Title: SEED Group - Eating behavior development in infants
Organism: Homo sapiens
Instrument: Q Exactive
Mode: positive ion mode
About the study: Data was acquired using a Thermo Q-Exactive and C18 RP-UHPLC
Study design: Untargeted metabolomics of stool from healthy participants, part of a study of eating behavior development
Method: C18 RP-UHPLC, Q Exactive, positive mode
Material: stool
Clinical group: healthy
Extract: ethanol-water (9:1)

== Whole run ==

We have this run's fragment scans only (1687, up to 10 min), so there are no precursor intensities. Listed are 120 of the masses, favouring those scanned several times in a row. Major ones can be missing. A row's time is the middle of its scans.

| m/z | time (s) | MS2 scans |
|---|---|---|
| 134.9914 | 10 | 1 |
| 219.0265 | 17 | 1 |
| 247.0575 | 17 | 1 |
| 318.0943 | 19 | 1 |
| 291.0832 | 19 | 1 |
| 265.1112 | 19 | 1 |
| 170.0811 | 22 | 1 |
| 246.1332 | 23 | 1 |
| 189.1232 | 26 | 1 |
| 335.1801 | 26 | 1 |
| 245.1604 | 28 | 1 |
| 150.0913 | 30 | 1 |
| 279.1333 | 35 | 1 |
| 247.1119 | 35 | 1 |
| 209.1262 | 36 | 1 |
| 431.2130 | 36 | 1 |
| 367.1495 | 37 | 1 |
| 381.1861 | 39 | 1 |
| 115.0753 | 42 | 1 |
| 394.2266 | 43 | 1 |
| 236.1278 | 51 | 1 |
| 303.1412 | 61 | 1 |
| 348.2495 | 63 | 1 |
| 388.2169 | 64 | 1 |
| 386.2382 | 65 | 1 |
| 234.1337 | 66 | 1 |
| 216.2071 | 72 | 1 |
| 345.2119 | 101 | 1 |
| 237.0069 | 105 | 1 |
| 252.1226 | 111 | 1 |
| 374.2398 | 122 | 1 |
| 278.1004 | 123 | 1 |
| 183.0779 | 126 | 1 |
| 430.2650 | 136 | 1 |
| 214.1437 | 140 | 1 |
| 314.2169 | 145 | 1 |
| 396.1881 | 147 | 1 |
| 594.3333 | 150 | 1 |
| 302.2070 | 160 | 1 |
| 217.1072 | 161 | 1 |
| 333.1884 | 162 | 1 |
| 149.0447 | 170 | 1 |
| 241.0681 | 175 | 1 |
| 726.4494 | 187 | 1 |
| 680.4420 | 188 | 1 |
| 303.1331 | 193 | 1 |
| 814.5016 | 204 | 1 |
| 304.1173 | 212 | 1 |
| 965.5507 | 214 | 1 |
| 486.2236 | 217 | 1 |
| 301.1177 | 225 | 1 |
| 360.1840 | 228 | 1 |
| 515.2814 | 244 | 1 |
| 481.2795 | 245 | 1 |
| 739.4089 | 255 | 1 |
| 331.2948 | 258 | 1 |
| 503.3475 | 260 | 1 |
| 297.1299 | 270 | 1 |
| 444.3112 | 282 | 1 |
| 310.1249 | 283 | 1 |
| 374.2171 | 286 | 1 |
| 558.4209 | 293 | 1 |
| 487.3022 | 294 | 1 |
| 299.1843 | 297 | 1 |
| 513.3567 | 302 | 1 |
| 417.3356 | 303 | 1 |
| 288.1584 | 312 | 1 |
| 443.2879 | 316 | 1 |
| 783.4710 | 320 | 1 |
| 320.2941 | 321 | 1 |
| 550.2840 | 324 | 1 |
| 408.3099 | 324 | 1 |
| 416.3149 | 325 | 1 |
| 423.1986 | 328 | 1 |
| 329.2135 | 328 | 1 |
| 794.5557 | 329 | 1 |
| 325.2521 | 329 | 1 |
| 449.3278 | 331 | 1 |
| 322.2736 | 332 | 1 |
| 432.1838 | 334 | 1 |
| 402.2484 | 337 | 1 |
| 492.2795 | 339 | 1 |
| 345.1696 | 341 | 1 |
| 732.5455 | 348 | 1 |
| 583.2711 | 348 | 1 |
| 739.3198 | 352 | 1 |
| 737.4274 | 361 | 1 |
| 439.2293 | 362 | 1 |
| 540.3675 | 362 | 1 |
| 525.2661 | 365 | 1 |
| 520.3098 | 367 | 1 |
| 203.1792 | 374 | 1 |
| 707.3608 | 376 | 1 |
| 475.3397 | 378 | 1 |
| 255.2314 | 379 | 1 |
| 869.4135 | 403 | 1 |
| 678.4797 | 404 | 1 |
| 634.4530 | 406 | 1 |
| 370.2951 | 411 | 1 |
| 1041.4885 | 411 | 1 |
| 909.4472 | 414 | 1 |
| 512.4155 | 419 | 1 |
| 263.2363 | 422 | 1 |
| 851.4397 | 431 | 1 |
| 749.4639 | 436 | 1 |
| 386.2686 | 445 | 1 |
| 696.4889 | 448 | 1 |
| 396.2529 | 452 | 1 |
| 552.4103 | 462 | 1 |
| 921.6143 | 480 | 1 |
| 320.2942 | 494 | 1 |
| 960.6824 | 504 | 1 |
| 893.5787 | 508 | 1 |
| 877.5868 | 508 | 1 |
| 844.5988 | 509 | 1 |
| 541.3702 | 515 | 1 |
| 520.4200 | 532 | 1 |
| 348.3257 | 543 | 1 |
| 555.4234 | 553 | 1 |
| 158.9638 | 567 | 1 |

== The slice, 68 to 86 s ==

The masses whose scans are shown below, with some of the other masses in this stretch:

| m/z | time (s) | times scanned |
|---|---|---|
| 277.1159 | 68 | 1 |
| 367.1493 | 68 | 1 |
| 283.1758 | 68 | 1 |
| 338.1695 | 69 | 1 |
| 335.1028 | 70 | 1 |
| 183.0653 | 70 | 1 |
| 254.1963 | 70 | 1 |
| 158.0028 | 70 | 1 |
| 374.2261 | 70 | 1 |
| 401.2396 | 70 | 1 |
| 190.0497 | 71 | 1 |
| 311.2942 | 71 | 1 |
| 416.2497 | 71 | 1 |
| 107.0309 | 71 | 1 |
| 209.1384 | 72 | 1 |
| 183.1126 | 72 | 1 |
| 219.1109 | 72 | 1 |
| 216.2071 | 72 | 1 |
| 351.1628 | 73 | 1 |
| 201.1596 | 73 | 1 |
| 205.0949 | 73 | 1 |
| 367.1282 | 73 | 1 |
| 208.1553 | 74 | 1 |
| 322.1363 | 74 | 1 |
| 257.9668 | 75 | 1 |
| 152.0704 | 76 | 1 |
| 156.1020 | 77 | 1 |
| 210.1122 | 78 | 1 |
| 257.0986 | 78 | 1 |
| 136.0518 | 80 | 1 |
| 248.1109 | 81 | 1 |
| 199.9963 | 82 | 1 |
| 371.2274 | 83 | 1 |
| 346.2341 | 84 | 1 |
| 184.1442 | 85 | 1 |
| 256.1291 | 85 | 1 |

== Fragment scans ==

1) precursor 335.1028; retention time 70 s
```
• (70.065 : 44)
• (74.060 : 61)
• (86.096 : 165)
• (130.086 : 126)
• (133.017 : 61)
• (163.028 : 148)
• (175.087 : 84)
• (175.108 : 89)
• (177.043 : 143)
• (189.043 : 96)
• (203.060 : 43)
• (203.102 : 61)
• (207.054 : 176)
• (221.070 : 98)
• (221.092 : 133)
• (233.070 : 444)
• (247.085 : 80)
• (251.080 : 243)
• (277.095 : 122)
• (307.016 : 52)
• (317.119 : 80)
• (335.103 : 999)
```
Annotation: Reads as metal adduct ion.

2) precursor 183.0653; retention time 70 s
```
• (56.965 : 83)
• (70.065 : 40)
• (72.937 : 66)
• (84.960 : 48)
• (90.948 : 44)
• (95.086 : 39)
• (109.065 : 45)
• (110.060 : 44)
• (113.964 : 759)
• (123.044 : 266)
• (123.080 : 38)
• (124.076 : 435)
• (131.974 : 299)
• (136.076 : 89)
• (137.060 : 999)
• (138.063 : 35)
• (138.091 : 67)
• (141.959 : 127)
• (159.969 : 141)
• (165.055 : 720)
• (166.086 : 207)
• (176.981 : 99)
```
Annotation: Likely formula C9H10O4 ([M+H]+, ion C9H11O4+).
Chance of each structure for C9H10O4 [M+H]+: Hydroxyphenyllactic acid, O=C(O)C(O)Cc1ccc(O)cc1, p=0.11; 3,5-Dihydroxyphenylpropionoic acid, O=C(O)CCc1cc(O)cc(O)c1, p=0.08; O=C(O)CCc1ccc(O)cc1O, p=0.06; Dihydrocaffeic acid, O=C(O)CCc1ccc(O)c(O)c1, p=0.05; Dictyofuran A, Cc1cc2c(o1)CC(O)C(O)C2=O, p=0.04; other, p=0.66
Fragment ions: 109.065 = C7H9O+; 123.044 = C7H7O2+; 137.060 = C8H9O2+; 165.055 = C9H9O3+

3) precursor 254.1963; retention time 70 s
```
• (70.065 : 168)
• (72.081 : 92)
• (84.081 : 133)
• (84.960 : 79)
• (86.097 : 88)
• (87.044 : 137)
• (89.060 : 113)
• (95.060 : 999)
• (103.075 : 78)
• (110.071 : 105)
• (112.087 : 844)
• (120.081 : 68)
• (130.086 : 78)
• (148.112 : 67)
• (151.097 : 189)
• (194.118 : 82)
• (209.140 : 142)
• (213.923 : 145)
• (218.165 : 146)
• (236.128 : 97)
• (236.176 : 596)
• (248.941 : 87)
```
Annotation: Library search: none. No confident formula. Precursor loses C2H7N to 209.140. Low-mass fragments fit 112.087 C5H10N3+, 95.060 C5H7N2+.

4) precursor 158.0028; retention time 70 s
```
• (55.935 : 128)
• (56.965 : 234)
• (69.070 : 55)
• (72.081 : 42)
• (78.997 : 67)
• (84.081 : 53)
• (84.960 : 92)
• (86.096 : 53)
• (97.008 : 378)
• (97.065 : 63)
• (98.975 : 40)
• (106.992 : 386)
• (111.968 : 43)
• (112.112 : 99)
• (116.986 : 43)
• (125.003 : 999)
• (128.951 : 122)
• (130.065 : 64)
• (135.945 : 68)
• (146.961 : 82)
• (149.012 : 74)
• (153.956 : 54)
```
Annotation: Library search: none. No confident formula.

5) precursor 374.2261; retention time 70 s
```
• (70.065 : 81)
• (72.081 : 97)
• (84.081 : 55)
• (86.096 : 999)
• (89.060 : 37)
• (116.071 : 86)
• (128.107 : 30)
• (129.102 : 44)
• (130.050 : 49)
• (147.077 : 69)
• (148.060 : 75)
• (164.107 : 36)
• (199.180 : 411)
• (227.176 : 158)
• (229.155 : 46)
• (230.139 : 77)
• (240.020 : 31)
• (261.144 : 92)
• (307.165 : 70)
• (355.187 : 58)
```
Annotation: Tentatively Ile-Ile-Glu, CCC(C)C(N)C(=O)NC(C(=O)NC(CCC(=O)O)C(=O)O)C(C)CC or a related isomer (C17H31N3O6, [M+H]+).
Chance of each structure for C17H31N3O6 [M+H]+: Ile-Ile-Glu, CCC(C)C(N)C(=O)NC(C(=O)NC(CCC(=O)O)C(=O)O)C(C)CC, p=0.16; Leu-Leu-Glu, CC(C)CC(N)C(=O)NC(CC(C)C)C(=O)NC(CCC(=O)O)C(=O)O, p=0.10; Ile-Leu-Glu, CCC(C)C(N)C(=O)NC(CC(C)C)C(=O)NC(CCC(=O)O)C(=O)O, p=0.07; Leu-Ile-Glu, CCC(C)C(NC(=O)C(N)CC(C)C)C(=O)NC(CCC(=O)O)C(=O)O, p=0.05; other, p=0.62
Fragment ions: 70.065 = C4H8N+; 72.081 = C4H10N+; 84.081 = C5H10N+; 86.096 = C5H12N+; 116.071 = C5H10NO2+; 129.102 = C6H13N2O+; 130.050 = C5H8NO3+; 147.077 = C5H11N2O3+; 148.060 = C5H10NO4+; 199.180 = C11H23N2O+; 227.176 = C12H23N2O2+; 229.155 = C11H21N2O3+; 230.139 = C11H20NO4+; 261.144 = C11H21N2O5+; 307.165 = C16H23N2O4+

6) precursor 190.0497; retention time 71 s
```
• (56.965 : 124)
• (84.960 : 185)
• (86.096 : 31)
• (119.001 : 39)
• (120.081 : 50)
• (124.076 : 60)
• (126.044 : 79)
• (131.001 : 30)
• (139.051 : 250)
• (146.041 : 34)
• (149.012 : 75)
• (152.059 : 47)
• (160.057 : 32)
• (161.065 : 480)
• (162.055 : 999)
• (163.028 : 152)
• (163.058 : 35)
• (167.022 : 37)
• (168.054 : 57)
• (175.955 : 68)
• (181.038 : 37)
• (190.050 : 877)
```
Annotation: Tentatively Kynurenic acid, O=C(O)c1cc(=O)c2ccccc2[nH]1 or a related isomer (C10H7NO3, [M+H]+).

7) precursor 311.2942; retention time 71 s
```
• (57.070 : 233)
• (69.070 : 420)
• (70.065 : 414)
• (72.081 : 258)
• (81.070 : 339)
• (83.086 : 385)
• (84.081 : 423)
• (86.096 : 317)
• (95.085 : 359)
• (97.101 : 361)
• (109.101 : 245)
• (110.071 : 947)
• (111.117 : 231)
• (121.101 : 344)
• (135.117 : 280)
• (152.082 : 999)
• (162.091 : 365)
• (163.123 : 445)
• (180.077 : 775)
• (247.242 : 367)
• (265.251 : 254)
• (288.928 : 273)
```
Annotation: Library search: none. No confident formula. Low-mass fragments fit 111.117 C8H15+, 110.071 C5H8N3+, 109.101 C8H13+, 97.101 C7H13+, 95.085 C7H11+, 86.096 C5H12N+, 84.081 C5H10N+, 83.086 C6H11+, 81.070 C6H9+, 72.081 C4H10N+, 70.065 C4H8N+, 69.070 C5H9+, 57.070 C4H9+.

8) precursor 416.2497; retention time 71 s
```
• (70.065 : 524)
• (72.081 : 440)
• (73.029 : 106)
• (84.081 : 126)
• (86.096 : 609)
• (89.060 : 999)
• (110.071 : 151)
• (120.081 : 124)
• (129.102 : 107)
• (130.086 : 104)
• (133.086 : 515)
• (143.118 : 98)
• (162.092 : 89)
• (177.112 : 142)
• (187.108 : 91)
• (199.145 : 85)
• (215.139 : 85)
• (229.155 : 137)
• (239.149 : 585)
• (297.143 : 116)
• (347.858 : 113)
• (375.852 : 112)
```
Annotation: Best ion formula, uncertain: C18H34N5O6+. This scan alone may not settle the call.
Fragment ions: 70.065 = C4H8N+; 72.081 = C4H10N+; 73.029 = C3H5O2+; 84.081 = C5H10N+; 86.096 = C5H12N+; 89.060 = C4H9O2+; 110.071 = C5H8N3+; 120.081 = C8H10N+; 129.102 = C6H13N2O+; 130.086 = C6H12NO2+; 133.086 = C6H13O3+; 143.118 = C7H15N2O+; 162.092 = C10H12NO+; 187.108 = C8H15N2O3+; 199.145 = C10H19N2O2+; 215.139 = C10H19N2O3+; 229.155 = C11H21N2O3+; 239.149 = C10H23O6+; 297.143 = C12H19N5O4+•

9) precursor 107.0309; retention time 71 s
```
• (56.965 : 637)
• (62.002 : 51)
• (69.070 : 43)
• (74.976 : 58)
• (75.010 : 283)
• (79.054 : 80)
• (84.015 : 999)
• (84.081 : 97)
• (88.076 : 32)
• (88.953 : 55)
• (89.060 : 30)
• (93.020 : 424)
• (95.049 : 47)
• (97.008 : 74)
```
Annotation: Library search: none. No confident formula.

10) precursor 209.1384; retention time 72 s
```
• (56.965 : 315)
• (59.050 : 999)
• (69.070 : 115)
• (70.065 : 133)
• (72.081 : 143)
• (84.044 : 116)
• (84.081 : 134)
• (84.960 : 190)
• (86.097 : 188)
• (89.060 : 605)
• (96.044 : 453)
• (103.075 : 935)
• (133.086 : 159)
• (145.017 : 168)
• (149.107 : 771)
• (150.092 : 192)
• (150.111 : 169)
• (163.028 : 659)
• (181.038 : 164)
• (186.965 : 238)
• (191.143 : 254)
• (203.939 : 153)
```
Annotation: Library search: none. No confident formula. Low-mass fragments fit 150.092 C9H12NO+, 149.107 C9H13N2+, 133.086 C6H13O3+, 103.075 C5H11O2+, 96.044 C5H6NO+, 89.060 C4H9O2+, 86.097 C5H12N+, 84.081 C5H10N+, 84.044 C4H6NO+, 72.081 C4H10N+, 70.065 C4H8N+, 59.050 C3H7O+.

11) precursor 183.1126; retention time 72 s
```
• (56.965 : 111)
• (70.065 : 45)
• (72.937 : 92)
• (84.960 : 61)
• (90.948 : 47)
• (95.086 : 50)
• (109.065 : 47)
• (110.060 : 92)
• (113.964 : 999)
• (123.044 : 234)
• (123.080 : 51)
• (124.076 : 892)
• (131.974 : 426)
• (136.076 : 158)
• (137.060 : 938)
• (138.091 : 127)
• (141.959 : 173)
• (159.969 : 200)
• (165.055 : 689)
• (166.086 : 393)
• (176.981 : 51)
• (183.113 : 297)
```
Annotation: The ion is C9H15N2O2+. This ion alone may not settle the call.
Fragment ions: 70.065 = C4H8N+; 95.086 = C7H11+; 109.065 = C7H9O+; 110.060 = C6H8NO+; 123.044 = C7H7O2+; 123.080 = C8H11O+; 124.076 = C7H10NO+; 136.076 = C8H10NO+; 137.060 = C8H9O2+; 138.091 = C8H12NO+; 166.086 = C9H12NO2+; 183.113 = C9H15N2O2+ precursor

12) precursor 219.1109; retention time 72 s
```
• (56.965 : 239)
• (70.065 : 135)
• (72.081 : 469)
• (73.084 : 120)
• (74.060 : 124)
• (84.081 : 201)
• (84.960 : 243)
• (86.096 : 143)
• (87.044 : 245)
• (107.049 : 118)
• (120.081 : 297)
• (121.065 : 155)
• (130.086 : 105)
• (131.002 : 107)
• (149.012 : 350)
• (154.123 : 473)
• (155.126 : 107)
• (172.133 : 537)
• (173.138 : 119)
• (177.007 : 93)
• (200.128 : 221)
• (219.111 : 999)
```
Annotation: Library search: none. No confident formula. Low-mass fragments fit 154.123 C9H16NO+, 130.086 C6H12NO2+, 121.065 C8H9O+, 120.081 C8H10N+, 107.049 C7H7O+, 87.044 C4H7O2+, 86.096 C5H12N+, 84.081 C5H10N+, 74.060 C3H8NO+, 72.081 C4H10N+, 70.065 C4H8N+.

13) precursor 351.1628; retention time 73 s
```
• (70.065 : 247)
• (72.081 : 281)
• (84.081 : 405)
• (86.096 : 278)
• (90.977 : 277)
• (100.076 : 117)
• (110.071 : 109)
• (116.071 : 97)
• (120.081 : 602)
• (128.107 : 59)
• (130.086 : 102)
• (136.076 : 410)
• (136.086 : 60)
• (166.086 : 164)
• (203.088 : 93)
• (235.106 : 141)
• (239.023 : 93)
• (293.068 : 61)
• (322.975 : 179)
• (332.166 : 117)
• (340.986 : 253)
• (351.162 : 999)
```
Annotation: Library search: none. No confident formula. Low-mass fragments fit 136.086 C7H10N3+, 136.076 C8H10NO+, 128.107 C7H14NO+, 120.081 C8H10N+, 116.071 C5H10NO2+, 110.071 C5H8N3+, 100.076 C5H10NO+, 86.096 C5H12N+, 84.081 C5H10N+, 72.081 C4H10N+, 70.065 C4H8N+.

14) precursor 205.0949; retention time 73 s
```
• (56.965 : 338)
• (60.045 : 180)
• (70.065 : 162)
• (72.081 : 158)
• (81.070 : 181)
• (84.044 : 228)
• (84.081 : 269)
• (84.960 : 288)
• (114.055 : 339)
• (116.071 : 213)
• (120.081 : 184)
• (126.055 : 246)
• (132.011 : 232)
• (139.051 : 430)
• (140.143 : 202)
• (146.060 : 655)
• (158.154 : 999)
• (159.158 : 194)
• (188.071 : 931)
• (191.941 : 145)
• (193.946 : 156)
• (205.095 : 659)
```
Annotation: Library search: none. No confident formula. Low-mass fragments fit 126.055 C6H8NO2+, 120.081 C8H10N+, 116.071 C5H10NO2+, 114.055 C5H8NO2+, 84.081 C5H10N+, 84.044 C4H6NO+, 81.070 C6H9+, 72.081 C4H10N+, 70.065 C4H8N+, 60.045 C2H6NO+.

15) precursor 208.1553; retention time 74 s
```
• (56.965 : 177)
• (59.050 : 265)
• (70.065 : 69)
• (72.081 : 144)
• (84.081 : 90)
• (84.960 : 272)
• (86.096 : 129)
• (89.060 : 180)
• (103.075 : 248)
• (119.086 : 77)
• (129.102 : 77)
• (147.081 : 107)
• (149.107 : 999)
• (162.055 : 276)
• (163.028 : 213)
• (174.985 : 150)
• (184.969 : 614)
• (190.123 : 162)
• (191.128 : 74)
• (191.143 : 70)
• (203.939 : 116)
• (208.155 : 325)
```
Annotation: Best ion formula, uncertain: C10H18N5+. This scan alone may not settle the call. Much of the strong signal is not assigned to this ion.

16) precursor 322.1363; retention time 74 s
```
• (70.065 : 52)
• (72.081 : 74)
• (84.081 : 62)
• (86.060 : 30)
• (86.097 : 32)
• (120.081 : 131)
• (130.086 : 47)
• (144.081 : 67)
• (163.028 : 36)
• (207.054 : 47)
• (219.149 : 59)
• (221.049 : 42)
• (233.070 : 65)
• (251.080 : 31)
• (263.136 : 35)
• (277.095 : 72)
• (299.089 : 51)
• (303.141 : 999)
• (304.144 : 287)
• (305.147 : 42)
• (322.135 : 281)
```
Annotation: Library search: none. Formula candidates: C16H21FN3OS+ 0.21. Low-mass fragments fit 144.081 C10H10N+, 120.081 C8H10N+, 84.081 C5H10N+, 72.081 C4H10N+, 70.065 C4H8N+.

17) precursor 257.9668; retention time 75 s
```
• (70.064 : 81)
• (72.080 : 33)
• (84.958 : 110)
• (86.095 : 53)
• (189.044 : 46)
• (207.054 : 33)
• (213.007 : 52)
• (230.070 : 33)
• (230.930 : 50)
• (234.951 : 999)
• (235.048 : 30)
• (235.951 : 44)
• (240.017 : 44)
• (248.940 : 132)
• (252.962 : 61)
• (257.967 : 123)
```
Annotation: Reads as inorganic or metal-containing ion.

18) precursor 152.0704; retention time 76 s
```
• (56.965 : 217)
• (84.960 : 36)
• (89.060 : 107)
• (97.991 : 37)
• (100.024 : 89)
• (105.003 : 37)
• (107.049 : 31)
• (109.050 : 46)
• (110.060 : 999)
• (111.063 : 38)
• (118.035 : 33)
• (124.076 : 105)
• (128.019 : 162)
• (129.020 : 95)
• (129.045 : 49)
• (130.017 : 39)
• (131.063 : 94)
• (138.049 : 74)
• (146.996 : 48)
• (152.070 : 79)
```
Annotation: Likely formula C8H9NO2 ([M+H]+, ion C8H10NO2+).
Chance of each structure for C8H9NO2 [M+H]+: Acetaminophen, CC(=O)Nc1ccc(O)cc1, p=0.07; 3-Acetamidophenol, CC(=O)Nc1cccc(O)c1, p=0.05; other, p=0.88
Fragment ions: 110.060 = C6H8NO+; 124.076 = C7H10NO+; 152.070 = C8H10NO2+ precursor

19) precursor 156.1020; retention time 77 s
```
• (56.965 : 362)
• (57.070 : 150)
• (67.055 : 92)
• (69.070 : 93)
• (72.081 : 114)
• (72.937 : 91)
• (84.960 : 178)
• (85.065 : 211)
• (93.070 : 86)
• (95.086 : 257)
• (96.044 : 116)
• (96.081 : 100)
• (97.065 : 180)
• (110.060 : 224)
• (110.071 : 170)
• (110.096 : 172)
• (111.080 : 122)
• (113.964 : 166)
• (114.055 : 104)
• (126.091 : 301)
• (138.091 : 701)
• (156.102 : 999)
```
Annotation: Likely formula C8H13NO2 ([M+H]+, ion C8H14NO2+).
Fragment ions: 57.070 = C4H9+; 67.055 = C5H7+; 69.070 = C5H9+; 72.081 = C4H10N+; 85.065 = C5H9O+; 93.070 = C7H9+; 95.086 = C7H11+; 96.044 = C5H6NO+; 96.081 = C6H10N+; 97.065 = C6H9O+; 110.060 = C6H8NO+; 110.096 = C7H12N+; 111.080 = C7H11O+; 114.055 = C5H8NO2+; 126.091 = C7H12NO+; 138.091 = C8H12NO+; 156.102 = C8H14NO2+ precursor

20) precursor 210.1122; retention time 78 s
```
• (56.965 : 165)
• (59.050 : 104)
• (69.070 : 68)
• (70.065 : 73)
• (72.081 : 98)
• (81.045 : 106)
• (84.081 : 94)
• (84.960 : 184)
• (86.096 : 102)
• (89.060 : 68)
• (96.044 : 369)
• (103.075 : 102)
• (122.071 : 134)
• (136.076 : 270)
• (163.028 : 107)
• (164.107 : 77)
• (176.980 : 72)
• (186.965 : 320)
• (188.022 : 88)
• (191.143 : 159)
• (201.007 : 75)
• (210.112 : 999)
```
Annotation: Likely formula C11H15NO3 ([M+H]+, ion C11H16NO3+).
Fragment ions: 59.050 = C3H7O+; 69.070 = C5H9+; 70.065 = C4H8N+; 72.081 = C4H10N+; 84.081 = C5H10N+; 86.096 = C5H12N+; 96.044 = C5H6NO+; 103.075 = C5H11O2+; 136.076 = C8H10NO+; 164.107 = C10H14NO+; 210.112 = C11H16NO3+ precursor

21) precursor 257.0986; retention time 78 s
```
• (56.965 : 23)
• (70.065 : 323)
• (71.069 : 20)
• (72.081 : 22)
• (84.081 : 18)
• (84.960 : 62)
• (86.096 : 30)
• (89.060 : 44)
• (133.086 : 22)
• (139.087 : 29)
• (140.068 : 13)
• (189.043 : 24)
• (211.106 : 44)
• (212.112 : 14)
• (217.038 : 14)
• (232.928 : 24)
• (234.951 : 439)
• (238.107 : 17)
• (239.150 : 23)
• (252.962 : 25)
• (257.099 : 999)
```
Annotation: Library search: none. No confident formula. Low-mass fragments fit 89.060 C4H9O2+.

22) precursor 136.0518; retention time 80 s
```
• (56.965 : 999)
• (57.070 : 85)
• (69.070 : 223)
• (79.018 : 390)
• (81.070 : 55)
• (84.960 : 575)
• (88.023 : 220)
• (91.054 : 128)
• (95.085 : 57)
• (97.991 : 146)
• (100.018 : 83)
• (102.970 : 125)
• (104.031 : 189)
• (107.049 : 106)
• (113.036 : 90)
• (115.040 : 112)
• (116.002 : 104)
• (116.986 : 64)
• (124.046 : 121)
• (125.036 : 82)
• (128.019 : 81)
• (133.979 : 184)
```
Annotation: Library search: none. No confident formula. Low-mass fragments fit 107.049 C7H7O+, 91.054 C7H7+, 79.018 C5H3O+, 69.070 C5H9+, 57.070 C4H9+.

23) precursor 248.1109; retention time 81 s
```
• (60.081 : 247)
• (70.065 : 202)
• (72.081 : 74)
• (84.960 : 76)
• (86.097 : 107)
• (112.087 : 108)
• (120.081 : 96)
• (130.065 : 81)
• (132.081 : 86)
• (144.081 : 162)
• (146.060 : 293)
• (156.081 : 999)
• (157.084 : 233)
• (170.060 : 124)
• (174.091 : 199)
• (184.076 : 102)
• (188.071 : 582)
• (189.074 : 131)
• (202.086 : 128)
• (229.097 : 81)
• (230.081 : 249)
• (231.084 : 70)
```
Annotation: Best ion formula, uncertain: C13H15N2O3+. The selected precursor is its M+1 isotope peak.

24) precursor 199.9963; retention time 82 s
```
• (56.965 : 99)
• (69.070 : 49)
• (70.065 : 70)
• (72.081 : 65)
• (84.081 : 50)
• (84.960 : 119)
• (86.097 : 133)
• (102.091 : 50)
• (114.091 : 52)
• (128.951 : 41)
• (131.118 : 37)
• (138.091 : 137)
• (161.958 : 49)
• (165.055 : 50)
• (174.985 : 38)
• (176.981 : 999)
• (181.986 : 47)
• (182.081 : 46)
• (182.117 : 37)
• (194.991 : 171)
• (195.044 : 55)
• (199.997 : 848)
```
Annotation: Probably not a sample metabolite as such: iron adduct ion, FeC2H9N4O2Na+.

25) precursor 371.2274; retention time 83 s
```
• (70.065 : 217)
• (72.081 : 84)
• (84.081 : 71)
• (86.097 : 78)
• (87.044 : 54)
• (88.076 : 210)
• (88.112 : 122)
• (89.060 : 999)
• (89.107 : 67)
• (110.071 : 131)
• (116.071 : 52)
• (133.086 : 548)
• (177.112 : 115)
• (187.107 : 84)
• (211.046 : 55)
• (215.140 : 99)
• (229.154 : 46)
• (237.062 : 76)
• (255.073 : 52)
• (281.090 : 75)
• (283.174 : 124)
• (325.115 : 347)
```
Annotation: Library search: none. No confident formula. Low-mass fragments fit 133.086 C6H13O3+, 116.071 C5H10NO2+, 110.071 C5H8N3+, 89.107 C4H13N2+, 89.060 C4H9O2+, 88.112 C5H14N+, 88.076 C4H10NO+, 87.044 C4H7O2+, 86.097 C5H12N+, 84.081 C5H10N+, 72.081 C4H10N+, 70.065 C4H8N+.

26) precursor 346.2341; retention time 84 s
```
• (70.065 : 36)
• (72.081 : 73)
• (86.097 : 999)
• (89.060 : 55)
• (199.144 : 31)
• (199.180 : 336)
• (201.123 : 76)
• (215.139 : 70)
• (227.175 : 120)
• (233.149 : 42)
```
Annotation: Tentatively Leu-Leu-Thr, CC(C)CC(N)C(=O)NC(CC(C)C)C(=O)NC(C(=O)O)C(C)O or a related isomer (C16H31N3O5, [M+H]+).
Fragment ions: 72.081 = C4H10N+; 86.097 = C5H12N+; 89.060 = C4H9O2+; 199.180 = C11H23N2O+; 201.123 = C9H17N2O3+; 215.139 = C10H19N2O3+; 227.175 = C12H23N2O2+; 233.149 = C10H21N2O4+

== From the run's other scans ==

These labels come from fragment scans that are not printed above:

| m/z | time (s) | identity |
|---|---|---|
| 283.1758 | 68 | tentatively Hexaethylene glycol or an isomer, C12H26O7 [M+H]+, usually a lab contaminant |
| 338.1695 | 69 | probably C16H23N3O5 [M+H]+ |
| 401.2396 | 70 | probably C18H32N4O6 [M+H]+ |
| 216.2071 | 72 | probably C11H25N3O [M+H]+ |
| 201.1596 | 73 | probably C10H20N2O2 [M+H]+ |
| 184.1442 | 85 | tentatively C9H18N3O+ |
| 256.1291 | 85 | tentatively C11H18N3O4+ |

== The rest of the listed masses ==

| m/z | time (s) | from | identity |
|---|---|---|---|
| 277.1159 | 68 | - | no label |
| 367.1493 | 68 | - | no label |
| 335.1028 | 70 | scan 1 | probably a metal adduct ion |
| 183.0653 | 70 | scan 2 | probably C9H10O4 [M+H]+ |
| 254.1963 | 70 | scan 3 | no label |
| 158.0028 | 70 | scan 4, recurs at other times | no label (perhaps background, or a peak's tail) |
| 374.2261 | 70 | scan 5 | tentatively Ile-Ile-Glu or an isomer, C17H31N3O6 [M+H]+ |
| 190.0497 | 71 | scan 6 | tentatively Kynurenic acid or an isomer, C10H7NO3 [M+H]+ |
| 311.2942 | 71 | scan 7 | no label |
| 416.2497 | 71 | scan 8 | tentatively C18H34N5O6+ |
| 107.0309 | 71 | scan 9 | no label |
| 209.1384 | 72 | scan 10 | no label |
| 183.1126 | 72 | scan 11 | probably C9H15N2O2+ |
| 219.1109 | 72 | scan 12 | no label |
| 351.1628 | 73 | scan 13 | no label |
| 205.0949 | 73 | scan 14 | no label |
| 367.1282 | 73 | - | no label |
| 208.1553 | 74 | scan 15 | tentatively C10H18N5+ (the spectrum may be mixed) |
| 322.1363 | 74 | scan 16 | no label |
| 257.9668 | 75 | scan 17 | probably an inorganic or metal-containing ion |
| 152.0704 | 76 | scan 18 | probably C8H9NO2 [M+H]+ |
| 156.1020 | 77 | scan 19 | probably C8H13NO2 [M+H]+ |
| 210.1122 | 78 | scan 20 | probably C11H15NO3 [M+H]+ |
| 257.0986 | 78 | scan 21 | no label |
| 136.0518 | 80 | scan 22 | no label |
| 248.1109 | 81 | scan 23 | perhaps an isotope peak of C13H15N2O3+ |
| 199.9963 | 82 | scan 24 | probably an iron adduct ion |
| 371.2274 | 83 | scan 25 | no label |
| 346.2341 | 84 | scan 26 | tentatively Leu-Leu-Thr or an isomer, C16H31N3O5 [M+H]+ |